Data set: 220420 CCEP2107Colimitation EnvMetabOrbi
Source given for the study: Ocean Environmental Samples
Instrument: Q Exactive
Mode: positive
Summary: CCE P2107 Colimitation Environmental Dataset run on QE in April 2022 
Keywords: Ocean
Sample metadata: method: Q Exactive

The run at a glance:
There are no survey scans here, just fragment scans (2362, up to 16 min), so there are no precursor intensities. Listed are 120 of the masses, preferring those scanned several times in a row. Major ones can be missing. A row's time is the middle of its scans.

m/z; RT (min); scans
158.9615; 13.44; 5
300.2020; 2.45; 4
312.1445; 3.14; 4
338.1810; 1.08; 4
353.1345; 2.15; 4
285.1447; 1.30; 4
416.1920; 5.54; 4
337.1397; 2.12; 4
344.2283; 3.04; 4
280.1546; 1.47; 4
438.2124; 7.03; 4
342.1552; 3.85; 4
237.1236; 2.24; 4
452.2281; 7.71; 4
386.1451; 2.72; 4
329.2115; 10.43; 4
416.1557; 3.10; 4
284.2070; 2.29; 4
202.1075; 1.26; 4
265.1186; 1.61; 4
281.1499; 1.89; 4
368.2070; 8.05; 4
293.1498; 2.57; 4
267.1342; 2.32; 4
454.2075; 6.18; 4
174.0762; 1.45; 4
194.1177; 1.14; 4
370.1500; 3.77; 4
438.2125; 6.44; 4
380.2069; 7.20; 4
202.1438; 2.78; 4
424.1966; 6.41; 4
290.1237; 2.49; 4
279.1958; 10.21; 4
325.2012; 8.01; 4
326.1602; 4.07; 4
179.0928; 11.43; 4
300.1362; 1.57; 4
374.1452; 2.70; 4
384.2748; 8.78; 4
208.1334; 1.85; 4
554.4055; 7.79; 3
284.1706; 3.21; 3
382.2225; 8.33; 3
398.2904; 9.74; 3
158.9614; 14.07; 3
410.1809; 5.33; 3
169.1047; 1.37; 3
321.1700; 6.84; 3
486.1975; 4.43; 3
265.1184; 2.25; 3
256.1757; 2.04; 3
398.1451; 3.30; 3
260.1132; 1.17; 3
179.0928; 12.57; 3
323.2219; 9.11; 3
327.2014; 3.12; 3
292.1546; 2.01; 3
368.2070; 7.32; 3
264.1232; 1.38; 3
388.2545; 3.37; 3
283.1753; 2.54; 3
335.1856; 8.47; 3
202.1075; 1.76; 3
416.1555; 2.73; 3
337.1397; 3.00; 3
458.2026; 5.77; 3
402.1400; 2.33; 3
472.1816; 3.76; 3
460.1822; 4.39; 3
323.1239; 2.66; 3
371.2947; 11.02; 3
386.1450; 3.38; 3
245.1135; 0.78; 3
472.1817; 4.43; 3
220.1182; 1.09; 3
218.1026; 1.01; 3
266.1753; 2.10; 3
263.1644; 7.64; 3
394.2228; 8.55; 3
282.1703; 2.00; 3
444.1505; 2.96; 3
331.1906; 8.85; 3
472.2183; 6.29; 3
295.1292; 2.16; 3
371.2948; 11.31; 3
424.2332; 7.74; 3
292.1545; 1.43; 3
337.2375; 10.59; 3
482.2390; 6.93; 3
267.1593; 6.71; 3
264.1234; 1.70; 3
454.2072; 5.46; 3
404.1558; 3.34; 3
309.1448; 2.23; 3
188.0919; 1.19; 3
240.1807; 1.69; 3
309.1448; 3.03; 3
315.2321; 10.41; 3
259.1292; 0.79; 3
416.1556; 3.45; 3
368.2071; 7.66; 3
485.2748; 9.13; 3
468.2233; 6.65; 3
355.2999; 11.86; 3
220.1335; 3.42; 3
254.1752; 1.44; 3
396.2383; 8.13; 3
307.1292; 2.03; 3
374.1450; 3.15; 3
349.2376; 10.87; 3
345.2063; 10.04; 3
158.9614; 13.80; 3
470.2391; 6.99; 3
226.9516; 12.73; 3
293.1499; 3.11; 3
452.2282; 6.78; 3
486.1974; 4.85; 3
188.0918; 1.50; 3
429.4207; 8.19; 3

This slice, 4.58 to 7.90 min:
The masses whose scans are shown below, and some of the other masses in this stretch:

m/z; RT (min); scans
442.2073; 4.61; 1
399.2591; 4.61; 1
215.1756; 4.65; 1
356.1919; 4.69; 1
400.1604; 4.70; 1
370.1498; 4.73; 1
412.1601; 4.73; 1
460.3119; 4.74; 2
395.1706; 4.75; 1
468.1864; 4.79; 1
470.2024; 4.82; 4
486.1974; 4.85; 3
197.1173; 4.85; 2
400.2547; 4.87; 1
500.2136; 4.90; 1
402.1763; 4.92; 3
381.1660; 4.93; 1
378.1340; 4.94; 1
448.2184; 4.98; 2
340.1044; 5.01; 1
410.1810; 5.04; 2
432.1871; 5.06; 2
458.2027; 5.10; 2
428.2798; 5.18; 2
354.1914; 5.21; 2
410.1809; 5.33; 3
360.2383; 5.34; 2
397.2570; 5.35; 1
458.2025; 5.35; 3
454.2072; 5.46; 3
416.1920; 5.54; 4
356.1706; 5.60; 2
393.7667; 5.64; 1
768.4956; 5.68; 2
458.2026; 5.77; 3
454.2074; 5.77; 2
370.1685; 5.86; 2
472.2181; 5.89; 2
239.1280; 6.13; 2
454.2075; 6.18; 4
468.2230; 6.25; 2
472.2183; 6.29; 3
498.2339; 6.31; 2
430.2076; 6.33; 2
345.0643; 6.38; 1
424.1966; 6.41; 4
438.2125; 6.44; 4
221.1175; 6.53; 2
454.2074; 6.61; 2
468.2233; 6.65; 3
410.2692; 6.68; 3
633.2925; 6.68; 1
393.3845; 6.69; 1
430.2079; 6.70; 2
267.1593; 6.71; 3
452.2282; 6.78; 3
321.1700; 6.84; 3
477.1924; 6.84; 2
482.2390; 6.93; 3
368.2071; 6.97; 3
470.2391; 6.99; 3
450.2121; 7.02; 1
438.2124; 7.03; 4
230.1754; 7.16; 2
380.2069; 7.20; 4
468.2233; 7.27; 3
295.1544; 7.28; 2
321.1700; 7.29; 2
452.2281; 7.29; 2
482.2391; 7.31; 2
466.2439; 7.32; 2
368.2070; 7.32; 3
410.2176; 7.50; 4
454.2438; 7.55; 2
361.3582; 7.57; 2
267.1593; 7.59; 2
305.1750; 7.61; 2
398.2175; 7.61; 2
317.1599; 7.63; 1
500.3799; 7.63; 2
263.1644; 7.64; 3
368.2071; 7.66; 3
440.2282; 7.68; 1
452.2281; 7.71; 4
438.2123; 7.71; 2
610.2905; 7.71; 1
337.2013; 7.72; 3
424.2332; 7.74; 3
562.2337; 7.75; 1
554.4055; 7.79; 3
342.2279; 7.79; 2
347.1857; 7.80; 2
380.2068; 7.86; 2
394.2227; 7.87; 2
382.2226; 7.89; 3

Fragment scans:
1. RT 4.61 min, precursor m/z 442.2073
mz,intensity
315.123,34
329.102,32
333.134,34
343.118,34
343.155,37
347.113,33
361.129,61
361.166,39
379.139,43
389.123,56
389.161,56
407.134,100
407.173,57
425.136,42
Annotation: C21H32NO9+; most likely C21H28O9 as [M+NH4]+. No structure assigned. Estimated probability 0.92.
Fragment ions:
  m/z 315.123 C18H19O5+
  m/z 329.102 C18H17O6+
  m/z 333.134 C18H21O6+
  m/z 343.118 C19H19O6+
  m/z 343.155 C20H23O5+
  m/z 347.113 C18H19O7+
  m/z 361.129 C19H21O7+
  m/z 379.139 C19H23O8+
  m/z 389.161 C21H25O7+

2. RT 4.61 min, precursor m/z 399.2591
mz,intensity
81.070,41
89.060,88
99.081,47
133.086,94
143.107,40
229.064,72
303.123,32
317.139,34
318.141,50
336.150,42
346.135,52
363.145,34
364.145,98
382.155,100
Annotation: C18H39O9+; most likely C18H38O9 as [M+H]+. No structure assigned. Much of the strong signal is not assigned to this ion.

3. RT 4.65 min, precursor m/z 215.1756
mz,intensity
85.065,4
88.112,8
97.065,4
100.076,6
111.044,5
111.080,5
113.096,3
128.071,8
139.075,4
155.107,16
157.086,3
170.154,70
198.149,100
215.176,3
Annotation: [M+H]+ of C11H22N2O2; best candidate, uncertain: N'-pentylhexanediamide, CCCCCNC(=O)CCCCC(N)=O. Estimated probability 0.53. Class: Fatty Acyls.
Chance of each structure for C11H22N2O2 [M+H]+:
  0.53 N'-pentylhexanediamide, CCCCCNC(=O)CCCCC(N)=O
  0.09 N'-(3-methylbutyl)hexanediamide, CC(C)CCNC(=O)CCCCC(N)=O
  0.38 none of these
Fragment ions:
  m/z 88.112 C5H14N+
  m/z 100.076 C5H10NO+
  m/z 111.044 C6H7O2+
  m/z 111.080 C7H11O+
  m/z 128.071 C6H10NO2+
  m/z 155.107 C9H15O2+
  m/z 170.154 C10H20NO+
  m/z 198.149 C11H20NO2+
  m/z 215.176 C11H23N2O2+ (precursor)

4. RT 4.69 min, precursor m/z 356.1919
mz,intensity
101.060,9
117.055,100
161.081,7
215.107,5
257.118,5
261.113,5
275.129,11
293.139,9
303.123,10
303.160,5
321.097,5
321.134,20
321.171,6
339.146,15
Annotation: Tentatively COC(=O)COCCOCCOCCOCCOCC(=O)OC or a related isomer (C14H26O9, [M+NH4]+). Estimated probability 0.51.
Chance of each structure for C14H26O9 [M+NH4]+:
  0.08 COC(=O)COCCOCCOCCOCCOCC(=O)OC
  0.05 O=C(O)CCOCCOCCOCCOCCOCCC(=O)O
  0.87 none of these
Fragment ions:
  m/z 101.060 C5H9O2+
  m/z 117.055 C5H9O3+
  m/z 161.081 C7H13O4+

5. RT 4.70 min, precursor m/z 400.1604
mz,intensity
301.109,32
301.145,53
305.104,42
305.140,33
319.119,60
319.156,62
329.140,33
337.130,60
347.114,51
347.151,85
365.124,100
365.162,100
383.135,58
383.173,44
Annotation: C18H26NO9+; most likely C18H22O9 as [M+NH4]+. No structure assigned.

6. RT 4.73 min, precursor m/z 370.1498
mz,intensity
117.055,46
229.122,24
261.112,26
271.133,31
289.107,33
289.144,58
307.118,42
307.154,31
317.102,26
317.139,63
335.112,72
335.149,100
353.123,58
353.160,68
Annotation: C17H24NO8+; most likely C17H20O8 as [M+NH4]+. No structure assigned. Estimated probability 0.86.
Fragment ions:
  m/z 117.055 C5H9O3+
  m/z 229.122 C15H17O2+
  m/z 261.112 C15H17O4+
  m/z 289.107 C16H17O5+
  m/z 307.118 C16H19O6+
  m/z 317.102 C17H17O6+
  m/z 335.112 C17H19O7+
  m/z 353.123 C17H21O8+

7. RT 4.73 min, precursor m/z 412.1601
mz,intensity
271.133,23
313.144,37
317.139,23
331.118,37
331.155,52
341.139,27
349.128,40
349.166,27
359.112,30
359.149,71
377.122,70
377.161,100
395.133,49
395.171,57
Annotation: C19H26NO9+; most likely C19H22O9 as [M+NH4]+. No structure assigned. Estimated probability 0.89.
Fragment ions:
  m/z 271.133 C17H19O3+
  m/z 317.139 C18H21O5+
  m/z 331.118 C18H19O6+
  m/z 349.128 C18H21O7+
  m/z 395.133 C19H23O9+

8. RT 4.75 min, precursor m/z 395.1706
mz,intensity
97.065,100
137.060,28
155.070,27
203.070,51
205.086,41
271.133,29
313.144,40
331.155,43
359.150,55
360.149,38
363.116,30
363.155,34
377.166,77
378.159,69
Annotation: Precursor loses 2 H2O to 359.150, CH2O2 + H2O to 331.155. Small ions: 155.070 C8H11O3+, 137.060 C8H9O2+, 97.065 C6H9O+. No confident formula. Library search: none.

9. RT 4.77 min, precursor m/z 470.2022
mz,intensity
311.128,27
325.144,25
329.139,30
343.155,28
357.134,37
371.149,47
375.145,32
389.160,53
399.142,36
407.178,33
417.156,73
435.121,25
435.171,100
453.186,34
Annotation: C22H32NO10+; most likely C22H28O10 as [M+NH4]+. No structure assigned. Estimated probability 0.95.
Fragment ions:
  m/z 311.128 C19H19O4+
  m/z 325.144 C20H21O4+
  m/z 329.139 C19H21O5+
  m/z 343.155 C20H23O5+
  m/z 357.134 C20H21O6+
  m/z 371.149 C21H23O6+
  m/z 375.145 C20H23O7+
  m/z 389.160 C21H25O7+
  m/z 417.156 C22H25O8+

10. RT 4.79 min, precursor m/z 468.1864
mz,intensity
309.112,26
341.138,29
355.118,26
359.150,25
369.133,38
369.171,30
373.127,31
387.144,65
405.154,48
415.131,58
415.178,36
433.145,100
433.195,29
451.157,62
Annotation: C22H30NO10+; most likely C22H26O10 as [M+NH4]+. No structure assigned.

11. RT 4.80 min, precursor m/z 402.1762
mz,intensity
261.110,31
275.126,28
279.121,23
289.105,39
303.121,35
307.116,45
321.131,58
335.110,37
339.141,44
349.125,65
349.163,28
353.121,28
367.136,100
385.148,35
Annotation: Composition C18H28NO9+; not identified further. This scan alone may not settle the call.

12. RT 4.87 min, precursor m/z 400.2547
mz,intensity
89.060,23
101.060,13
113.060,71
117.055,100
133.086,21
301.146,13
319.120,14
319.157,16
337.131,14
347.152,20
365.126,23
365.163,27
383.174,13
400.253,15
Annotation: Tentatively CCOC(=O)CCOCCOCCOCCOCCOCCOCCO or a related isomer (C17H34O9, [M+NH4]+). Estimated probability 0.51.
Chance of each structure for C17H34O9 [M+NH4]+:
  0.27 CCOC(=O)CCOCCOCCOCCOCCOCCOCCO
  0.03 COCCOCCOCCOCCOCCOCCOCCC(=O)OC
  0.70 none of these
Fragment ions:
  m/z 89.060 C4H9O2+
  m/z 101.060 C5H9O2+
  m/z 113.060 C6H9O2+
  m/z 117.055 C5H9O3+
  m/z 133.086 C6H13O3+
  m/z 400.253 C17H38NO9+ (precursor)

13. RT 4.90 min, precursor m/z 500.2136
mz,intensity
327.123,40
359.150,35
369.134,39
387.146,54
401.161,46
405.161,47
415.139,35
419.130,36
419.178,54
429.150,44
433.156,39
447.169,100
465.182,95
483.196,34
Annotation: Composition C23H34NO11+; not identified further. This scan alone may not settle the call.

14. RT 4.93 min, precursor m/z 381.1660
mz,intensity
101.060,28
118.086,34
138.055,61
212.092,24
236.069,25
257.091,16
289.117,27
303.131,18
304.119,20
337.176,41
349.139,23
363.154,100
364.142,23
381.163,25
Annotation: C18H25N2O7+; most likely C18H24N2O7 as [M+H]+. No structure assigned. This scan alone may not settle the call. Estimated probability 0.84.
Fragment ions:
  m/z 101.060 C5H9O2+
  m/z 118.086 C5H12NO2+
  m/z 138.055 C7H8NO2+
  m/z 212.092 C10H14NO4+
  m/z 236.069 C12H12O5+•
  m/z 289.117 C12H19NO7+•
  m/z 303.131 C13H21NO7+•
  m/z 304.119 C16H18NO5+
  m/z 337.176 C17H25N2O5+
  m/z 349.139 C17H21N2O6+
  m/z 381.163 C18H25N2O7+ (precursor)

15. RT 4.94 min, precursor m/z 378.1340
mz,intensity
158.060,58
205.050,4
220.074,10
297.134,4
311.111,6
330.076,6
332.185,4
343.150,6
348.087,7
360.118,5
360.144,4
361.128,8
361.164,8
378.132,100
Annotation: C22H20NO5+; most likely C22H19NO5 as [M+H]+. No structure assigned. This scan alone may not settle the call. Estimated probability 0.83.
Fragment ions:
  m/z 158.060 C10H8NO+
  m/z 205.050 C11H9O4+
  m/z 220.074 C12H12O4+•
  m/z 330.076 C20H12NO4+
  m/z 348.087 C20H14NO5+
  m/z 378.132 C22H20NO5+ (precursor)

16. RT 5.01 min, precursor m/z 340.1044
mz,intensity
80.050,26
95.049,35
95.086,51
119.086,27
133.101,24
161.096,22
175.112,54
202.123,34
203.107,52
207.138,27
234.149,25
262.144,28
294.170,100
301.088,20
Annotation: Small ions: 133.101 C10H13+, 119.086 C9H11+, 95.086 C7H11+, 95.049 C6H7O+, 80.050 C5H6N+. No confident formula. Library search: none.

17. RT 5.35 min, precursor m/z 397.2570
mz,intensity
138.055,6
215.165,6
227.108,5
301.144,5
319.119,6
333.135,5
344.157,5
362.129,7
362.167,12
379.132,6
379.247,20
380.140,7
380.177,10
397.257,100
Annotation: Tentative composition C25H34NO3+. What was isolated is the M+1 isotope of that ion.

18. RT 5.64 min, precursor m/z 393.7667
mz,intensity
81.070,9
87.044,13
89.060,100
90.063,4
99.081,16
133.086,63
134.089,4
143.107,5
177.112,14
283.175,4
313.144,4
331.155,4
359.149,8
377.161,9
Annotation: Small ions: 133.086 C6H13O3+, 99.081 C6H11O+, 89.060 C4H9O2+, 87.044 C4H7O2+, 81.070 C6H9+. No confident formula. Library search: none.

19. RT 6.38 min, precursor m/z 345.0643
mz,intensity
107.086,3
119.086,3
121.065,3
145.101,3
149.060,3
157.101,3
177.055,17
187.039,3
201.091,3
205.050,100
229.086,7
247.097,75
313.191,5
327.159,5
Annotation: C14H17O8S+; most likely C14H16O8S as [M+H]+. No structure assigned. Estimated probability 0.93.
Fragment ions:
  m/z 177.055 C10H9O3+
  m/z 205.050 C11H9O4+
  m/z 247.097 C14H15O4+

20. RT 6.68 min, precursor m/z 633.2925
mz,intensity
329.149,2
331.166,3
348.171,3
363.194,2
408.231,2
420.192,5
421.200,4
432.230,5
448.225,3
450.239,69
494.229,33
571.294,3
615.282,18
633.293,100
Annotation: C34H41N4O8+; most likely C34H40N4O8 as [M+H]+. No structure assigned. Estimated probability 0.98. Class: Tetrapyrroles and derivatives.
Fragment ions:
  m/z 331.166 C18H23N2O4+
  m/z 348.171 C21H22N3O2+
  m/z 420.192 C24H26N3O4+
  m/z 432.230 C26H30N3O3+
  m/z 450.239 C26H32N3O4+
  m/z 494.229 C27H32N3O6+
  m/z 615.282 C34H39N4O7+
  m/z 633.293 C34H41N4O8+ (precursor)

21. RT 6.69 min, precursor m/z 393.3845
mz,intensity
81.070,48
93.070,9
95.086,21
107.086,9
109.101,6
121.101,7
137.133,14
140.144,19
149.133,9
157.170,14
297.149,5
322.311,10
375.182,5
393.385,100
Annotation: C25H49N2O+; most likely C25H48N2O as [M+H]+. No structure assigned. Estimated probability 0.83. Class: Prenol lipids.
Fragment ions:
  m/z 81.070 C6H9+
  m/z 93.070 C7H9+
  m/z 95.086 C7H11+
  m/z 107.086 C8H11+
  m/z 109.101 C8H13+
  m/z 121.101 C9H13+
  m/z 137.133 C10H17+
  m/z 140.144 C9H18N+
  m/z 149.133 C11H17+
  m/z 157.170 C9H21N2+
  m/z 322.311 C21H40NO+
  m/z 393.385 C25H49N2O+ (precursor)

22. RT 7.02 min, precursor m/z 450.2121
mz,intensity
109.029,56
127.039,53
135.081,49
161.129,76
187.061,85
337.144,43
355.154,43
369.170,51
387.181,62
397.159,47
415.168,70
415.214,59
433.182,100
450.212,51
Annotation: Tentative composition C23H32NO8+. Another ion of the same compound would help confirm this. Estimated probability 0.87.
Fragment ions:
  m/z 109.029 C6H5O2+
  m/z 127.039 C6H7O3+
  m/z 135.081 C9H11O+
  m/z 187.061 C8H11O5+
  m/z 337.144 C21H21O4+
  m/z 355.154 C21H23O5+
  m/z 369.170 C22H25O5+
  m/z 387.181 C22H27O6+
  m/z 450.212 C23H32NO8+ (precursor)

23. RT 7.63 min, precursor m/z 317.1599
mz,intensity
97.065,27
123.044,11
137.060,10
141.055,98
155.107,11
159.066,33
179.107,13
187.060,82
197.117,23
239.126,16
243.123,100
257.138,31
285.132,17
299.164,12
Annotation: C15H25O7+; most likely C15H24O7 as [M+H]+. No structure assigned. Estimated probability 0.88.
Fragment ions:
  m/z 97.065 C6H9O+
  m/z 123.044 C7H7O2+
  m/z 137.060 C8H9O2+
  m/z 141.055 C7H9O3+
  m/z 155.107 C9H15O2+
  m/z 159.066 C7H11O4+
  m/z 179.107 C11H15O2+
  m/z 187.060 C8H11O5+
  m/z 197.117 C11H17O3+
  m/z 243.123 C12H19O5+

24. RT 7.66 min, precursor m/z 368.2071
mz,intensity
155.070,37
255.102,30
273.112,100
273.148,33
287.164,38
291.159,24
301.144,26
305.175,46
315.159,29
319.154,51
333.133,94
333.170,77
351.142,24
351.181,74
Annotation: C19H30NO6+; most likely C19H26O6 as [M+NH4]+. No structure assigned. Estimated probability 0.99.
Fragment ions:
  m/z 155.070 C8H11O3+
  m/z 255.102 C16H15O3+
  m/z 273.112 C16H17O4+
  m/z 273.148 C17H21O3+
  m/z 287.164 C18H23O3+
  m/z 291.159 C17H23O4+
  m/z 301.144 C18H21O4+
  m/z 305.175 C18H25O4+
  m/z 315.159 C19H23O4+
  m/z 319.154 C18H23O5+
  m/z 333.170 C19H25O5+
  m/z 351.181 C19H27O6+

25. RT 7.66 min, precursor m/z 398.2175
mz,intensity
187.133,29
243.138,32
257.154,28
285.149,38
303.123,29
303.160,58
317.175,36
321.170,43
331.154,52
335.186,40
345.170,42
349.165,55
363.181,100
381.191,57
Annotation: C20H32NO7+; most likely C20H28O7 as [M+NH4]+. No structure assigned. Estimated probability 0.96.
Fragment ions:
  m/z 187.133 C10H19O3+
  m/z 257.154 C17H21O2+
  m/z 285.149 C18H21O3+
  m/z 303.123 C17H19O5+
  m/z 303.160 C18H23O4+
  m/z 317.175 C19H25O4+
  m/z 321.170 C18H25O5+
  m/z 331.154 C19H23O5+
  m/z 335.186 C19H27O5+
  m/z 345.170 C20H25O5+
  m/z 349.165 C19H25O6+
  m/z 363.181 C20H27O6+
  m/z 381.191 C20H29O7+

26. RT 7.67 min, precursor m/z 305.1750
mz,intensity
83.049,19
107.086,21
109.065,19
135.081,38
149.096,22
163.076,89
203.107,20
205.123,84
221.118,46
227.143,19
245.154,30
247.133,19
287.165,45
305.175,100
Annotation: Composition C18H25O4+; not identified further. Estimated probability 1.00.
Fragment ions:
  m/z 83.049 C5H7O+
  m/z 107.086 C8H11+
  m/z 109.065 C7H9O+
  m/z 135.081 C9H11O+
  m/z 149.096 C10H13O+
  m/z 163.076 C10H11O2+
  m/z 203.107 C13H15O2+
  m/z 205.123 C13H17O2+
  m/z 221.118 C13H17O3+
  m/z 227.143 C16H19O+
  m/z 245.154 C16H21O2+
  m/z 247.133 C15H19O3+
  m/z 287.165 C18H23O3+
  m/z 305.175 C18H25O4+ (precursor)

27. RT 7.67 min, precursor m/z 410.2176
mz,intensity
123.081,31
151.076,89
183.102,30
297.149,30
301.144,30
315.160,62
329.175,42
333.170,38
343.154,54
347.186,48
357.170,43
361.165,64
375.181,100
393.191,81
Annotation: C21H32NO7+; most likely C21H28O7 as [M+NH4]+. No structure assigned. Estimated probability 0.98.
Fragment ions:
  m/z 123.081 C8H11O+
  m/z 151.076 C9H11O2+
  m/z 183.102 C10H15O3+
  m/z 297.149 C19H21O3+
  m/z 301.144 C18H21O4+
  m/z 315.160 C19H23O4+
  m/z 329.175 C20H25O4+
  m/z 333.170 C19H25O5+
  m/z 343.154 C20H23O5+
  m/z 347.186 C20H27O5+
  m/z 357.170 C21H25O5+
  m/z 361.165 C20H25O6+
  m/z 375.181 C21H27O6+
  m/z 393.191 C21H29O7+

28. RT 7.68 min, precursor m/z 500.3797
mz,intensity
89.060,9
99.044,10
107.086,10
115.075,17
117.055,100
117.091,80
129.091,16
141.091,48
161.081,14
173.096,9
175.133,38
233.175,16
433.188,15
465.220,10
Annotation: Likely PPG (8), CC(O)COC(C)COC(C)COC(C)COC(C)COC(C)COC(C)COC(C)CO or a close isomer (C24H50O9, [M+NH4]+). Estimated probability 0.79. Class: Organooxygen compounds.
Chance of each structure for C24H50O9 [M+NH4]+:
  0.30 PPG (8), CC(O)COC(C)COC(C)COC(C)COC(C)COC(C)COC(C)COC(C)CO
  0.70 none of these
Fragment ions:
  m/z 89.060 C4H9O2+
  m/z 99.044 C5H7O2+
  m/z 107.086 C8H11+
  m/z 115.075 C6H11O2+
  m/z 117.055 C5H9O3+
  m/z 117.091 C6H13O2+
  m/z 129.091 C7H13O2+
  m/z 141.091 C8H13O2+
  m/z 161.081 C7H13O4+
  m/z 173.096 C12H13O+
  m/z 175.133 C9H19O3+
  m/z 233.175 C12H25O4+

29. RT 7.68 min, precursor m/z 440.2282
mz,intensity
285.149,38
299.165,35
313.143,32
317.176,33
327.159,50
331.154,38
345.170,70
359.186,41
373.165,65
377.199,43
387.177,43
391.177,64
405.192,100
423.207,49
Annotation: Composition C22H34NO8+; not identified further. Estimated probability 1.00.
Fragment ions:
  m/z 299.165 C19H23O3+
  m/z 313.143 C19H21O4+
  m/z 317.176 C19H25O4+
  m/z 327.159 C20H23O4+
  m/z 331.154 C19H23O5+
  m/z 345.170 C20H25O5+
  m/z 359.186 C21H27O5+
  m/z 373.165 C21H25O6+
  m/z 405.192 C22H29O7+

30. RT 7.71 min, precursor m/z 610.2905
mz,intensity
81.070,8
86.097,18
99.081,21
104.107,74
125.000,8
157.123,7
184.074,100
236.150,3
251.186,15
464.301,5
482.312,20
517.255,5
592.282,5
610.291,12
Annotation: Ranked ion formulas (unconfirmed): C27H50NO10P2+, score 0.70; C32H46NNaO7P+, score 0.14. If right, neutral C27H49NO10P2, [M+H]+. Assuming C27H50NO10P2+: peaks explained: 592.282 C27H48NO9P2+, 482.312 C26H44NO7+, 464.301 C26H42NO6+, 251.186 C12H27O5+, 184.074 C5H15NO4P+, 157.123 C9H17O2+, 125.000 C2H6O4P+, 104.107 C5H14NO+, 99.081 C6H11O+, 86.097 C5H12N+, 81.070 C6H9+. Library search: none.

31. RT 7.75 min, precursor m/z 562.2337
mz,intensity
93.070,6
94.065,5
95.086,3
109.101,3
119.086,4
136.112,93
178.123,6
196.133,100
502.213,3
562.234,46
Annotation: Small ions: 136.112 C9H14N+, 93.070 C7H9+. Ranked ion formulas (unconfirmed): C21H40NO16+, score 0.47; C34H32N3O5+, score 0.08. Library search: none.

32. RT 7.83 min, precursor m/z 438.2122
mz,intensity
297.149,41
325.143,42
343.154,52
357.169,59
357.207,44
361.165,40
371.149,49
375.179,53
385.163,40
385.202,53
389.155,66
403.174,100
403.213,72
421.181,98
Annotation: C22H32NO8+; most likely C22H28O8 as [M+NH4]+. No structure assigned. Estimated probability 0.96.
Fragment ions:
  m/z 297.149 C19H21O3+
  m/z 325.143 C20H21O4+
  m/z 343.154 C20H23O5+
  m/z 357.169 C21H25O5+
  m/z 361.165 C20H25O6+
  m/z 371.149 C21H23O6+

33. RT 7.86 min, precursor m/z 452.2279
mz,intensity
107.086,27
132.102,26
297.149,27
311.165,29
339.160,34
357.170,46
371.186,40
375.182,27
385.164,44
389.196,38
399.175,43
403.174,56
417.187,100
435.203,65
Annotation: Composition C23H34NO8+; not identified further. Estimated probability 0.99.
Fragment ions:
  m/z 107.086 C8H11+
  m/z 311.165 C20H23O3+
  m/z 339.160 C21H23O4+
  m/z 357.170 C21H25O5+
  m/z 371.186 C22H27O5+
  m/z 385.164 C22H25O6+
  m/z 389.196 C22H29O6+
  m/z 403.174 C22H27O7+
  m/z 435.203 C23H31O8+

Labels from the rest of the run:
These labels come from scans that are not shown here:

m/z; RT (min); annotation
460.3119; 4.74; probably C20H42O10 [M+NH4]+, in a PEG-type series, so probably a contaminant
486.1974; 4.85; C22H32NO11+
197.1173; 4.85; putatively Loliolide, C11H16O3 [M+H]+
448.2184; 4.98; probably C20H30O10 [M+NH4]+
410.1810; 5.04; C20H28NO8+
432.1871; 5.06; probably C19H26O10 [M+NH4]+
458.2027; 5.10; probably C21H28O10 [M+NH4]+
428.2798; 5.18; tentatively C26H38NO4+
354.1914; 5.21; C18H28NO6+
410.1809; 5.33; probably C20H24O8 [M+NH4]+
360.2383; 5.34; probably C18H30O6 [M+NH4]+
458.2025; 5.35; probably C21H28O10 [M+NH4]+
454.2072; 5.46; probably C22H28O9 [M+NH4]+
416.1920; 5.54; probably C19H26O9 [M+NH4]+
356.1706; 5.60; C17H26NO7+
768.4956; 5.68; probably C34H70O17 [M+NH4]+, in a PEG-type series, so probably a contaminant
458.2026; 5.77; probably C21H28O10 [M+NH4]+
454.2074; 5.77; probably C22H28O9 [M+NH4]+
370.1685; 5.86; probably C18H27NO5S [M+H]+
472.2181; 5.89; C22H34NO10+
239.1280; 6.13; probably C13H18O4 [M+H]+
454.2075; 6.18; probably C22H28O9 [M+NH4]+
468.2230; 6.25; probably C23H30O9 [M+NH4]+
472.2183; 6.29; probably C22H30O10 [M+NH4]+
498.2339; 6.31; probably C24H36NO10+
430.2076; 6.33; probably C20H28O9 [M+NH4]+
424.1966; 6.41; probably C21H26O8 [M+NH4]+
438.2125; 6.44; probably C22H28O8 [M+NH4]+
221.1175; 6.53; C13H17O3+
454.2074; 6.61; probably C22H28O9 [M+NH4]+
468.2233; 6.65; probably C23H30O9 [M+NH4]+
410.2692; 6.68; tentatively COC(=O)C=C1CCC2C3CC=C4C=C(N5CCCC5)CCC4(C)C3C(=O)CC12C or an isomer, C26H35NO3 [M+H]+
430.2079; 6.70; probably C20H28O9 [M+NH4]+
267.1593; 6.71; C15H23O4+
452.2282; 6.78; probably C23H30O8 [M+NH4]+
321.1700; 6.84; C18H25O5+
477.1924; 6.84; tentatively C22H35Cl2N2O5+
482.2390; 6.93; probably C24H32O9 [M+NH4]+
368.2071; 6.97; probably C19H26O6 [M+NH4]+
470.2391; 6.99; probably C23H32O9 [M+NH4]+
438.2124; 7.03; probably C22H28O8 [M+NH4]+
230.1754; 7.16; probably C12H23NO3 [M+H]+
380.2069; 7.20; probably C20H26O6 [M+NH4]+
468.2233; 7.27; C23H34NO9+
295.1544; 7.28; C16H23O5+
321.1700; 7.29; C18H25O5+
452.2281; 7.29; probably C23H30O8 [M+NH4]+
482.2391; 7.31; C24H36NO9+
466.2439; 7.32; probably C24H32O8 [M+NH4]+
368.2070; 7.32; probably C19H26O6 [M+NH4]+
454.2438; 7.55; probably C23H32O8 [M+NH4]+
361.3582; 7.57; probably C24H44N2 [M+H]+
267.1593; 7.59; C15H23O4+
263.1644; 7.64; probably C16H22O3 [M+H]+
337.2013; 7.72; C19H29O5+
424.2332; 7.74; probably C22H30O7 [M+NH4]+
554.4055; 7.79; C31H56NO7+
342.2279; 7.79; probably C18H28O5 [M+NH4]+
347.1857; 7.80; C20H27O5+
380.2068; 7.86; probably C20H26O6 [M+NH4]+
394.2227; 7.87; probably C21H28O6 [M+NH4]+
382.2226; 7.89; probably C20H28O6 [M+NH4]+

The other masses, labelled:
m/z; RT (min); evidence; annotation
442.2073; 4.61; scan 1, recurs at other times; probably C21H28O9 [M+NH4]+ (perhaps background, or a peak's tail)
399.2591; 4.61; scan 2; probably C18H38O9 [M+H]+ (the spectrum may be mixed), in a PEG-type series, so probably a contaminant
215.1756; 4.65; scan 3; tentatively N'-pentylhexanediamide, C11H22N2O2 [M+H]+
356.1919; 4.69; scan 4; tentatively COC(=O)COCCOCCOCCOCCOCC(=O)OC or an isomer, C14H26O9 [M+NH4]+, usually a lab contaminant
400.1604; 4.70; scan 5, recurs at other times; probably C18H22O9 [M+NH4]+ (perhaps background, or a peak's tail)
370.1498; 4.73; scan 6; probably C17H20O8 [M+NH4]+
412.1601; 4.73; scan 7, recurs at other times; probably C19H22O9 [M+NH4]+ (perhaps background, or a peak's tail)
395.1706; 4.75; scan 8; unassigned
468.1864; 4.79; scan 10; probably C22H26O10 [M+NH4]+
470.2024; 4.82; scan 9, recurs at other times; probably C22H28O10 [M+NH4]+ (perhaps background, or a peak's tail)
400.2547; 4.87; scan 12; tentatively CCOC(=O)CCOCCOCCOCCOCCOCCOCCO or an isomer, C17H34O9 [M+NH4]+, usually a lab contaminant
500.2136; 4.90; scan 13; probably C23H34NO11+
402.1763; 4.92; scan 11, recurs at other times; probably C18H28NO9+ (perhaps background, or a peak's tail)
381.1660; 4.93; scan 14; probably C18H24N2O7 [M+H]+
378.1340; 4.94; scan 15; probably C22H19NO5 [M+H]+
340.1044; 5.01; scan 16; unassigned
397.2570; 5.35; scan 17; perhaps an isotope peak of C25H34NO3+
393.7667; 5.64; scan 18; unassigned
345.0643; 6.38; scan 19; probably C14H16O8S [M+H]+
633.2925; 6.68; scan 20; probably C34H40N4O8 [M+H]+
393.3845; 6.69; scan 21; probably C25H48N2O [M+H]+
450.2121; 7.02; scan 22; tentatively C23H32NO8+
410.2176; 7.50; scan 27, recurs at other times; probably C21H28O7 [M+NH4]+ (perhaps background, or a peak's tail)
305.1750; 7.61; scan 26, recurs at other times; C18H25O4+ (perhaps background, or a peak's tail)
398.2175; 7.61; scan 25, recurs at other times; probably C20H28O7 [M+NH4]+ (perhaps background, or a peak's tail)
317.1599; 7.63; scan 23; probably C15H24O7 [M+H]+
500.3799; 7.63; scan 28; likely PPG (8) or an isomer, C24H50O9 [M+NH4]+, usually a lab contaminant
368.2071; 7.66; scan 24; probably C19H26O6 [M+NH4]+
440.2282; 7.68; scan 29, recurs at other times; C22H34NO8+ (perhaps background, or a peak's tail)
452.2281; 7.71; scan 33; C23H34NO8+
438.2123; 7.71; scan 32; probably C22H28O8 [M+NH4]+
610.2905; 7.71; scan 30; unassigned
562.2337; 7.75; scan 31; unassigned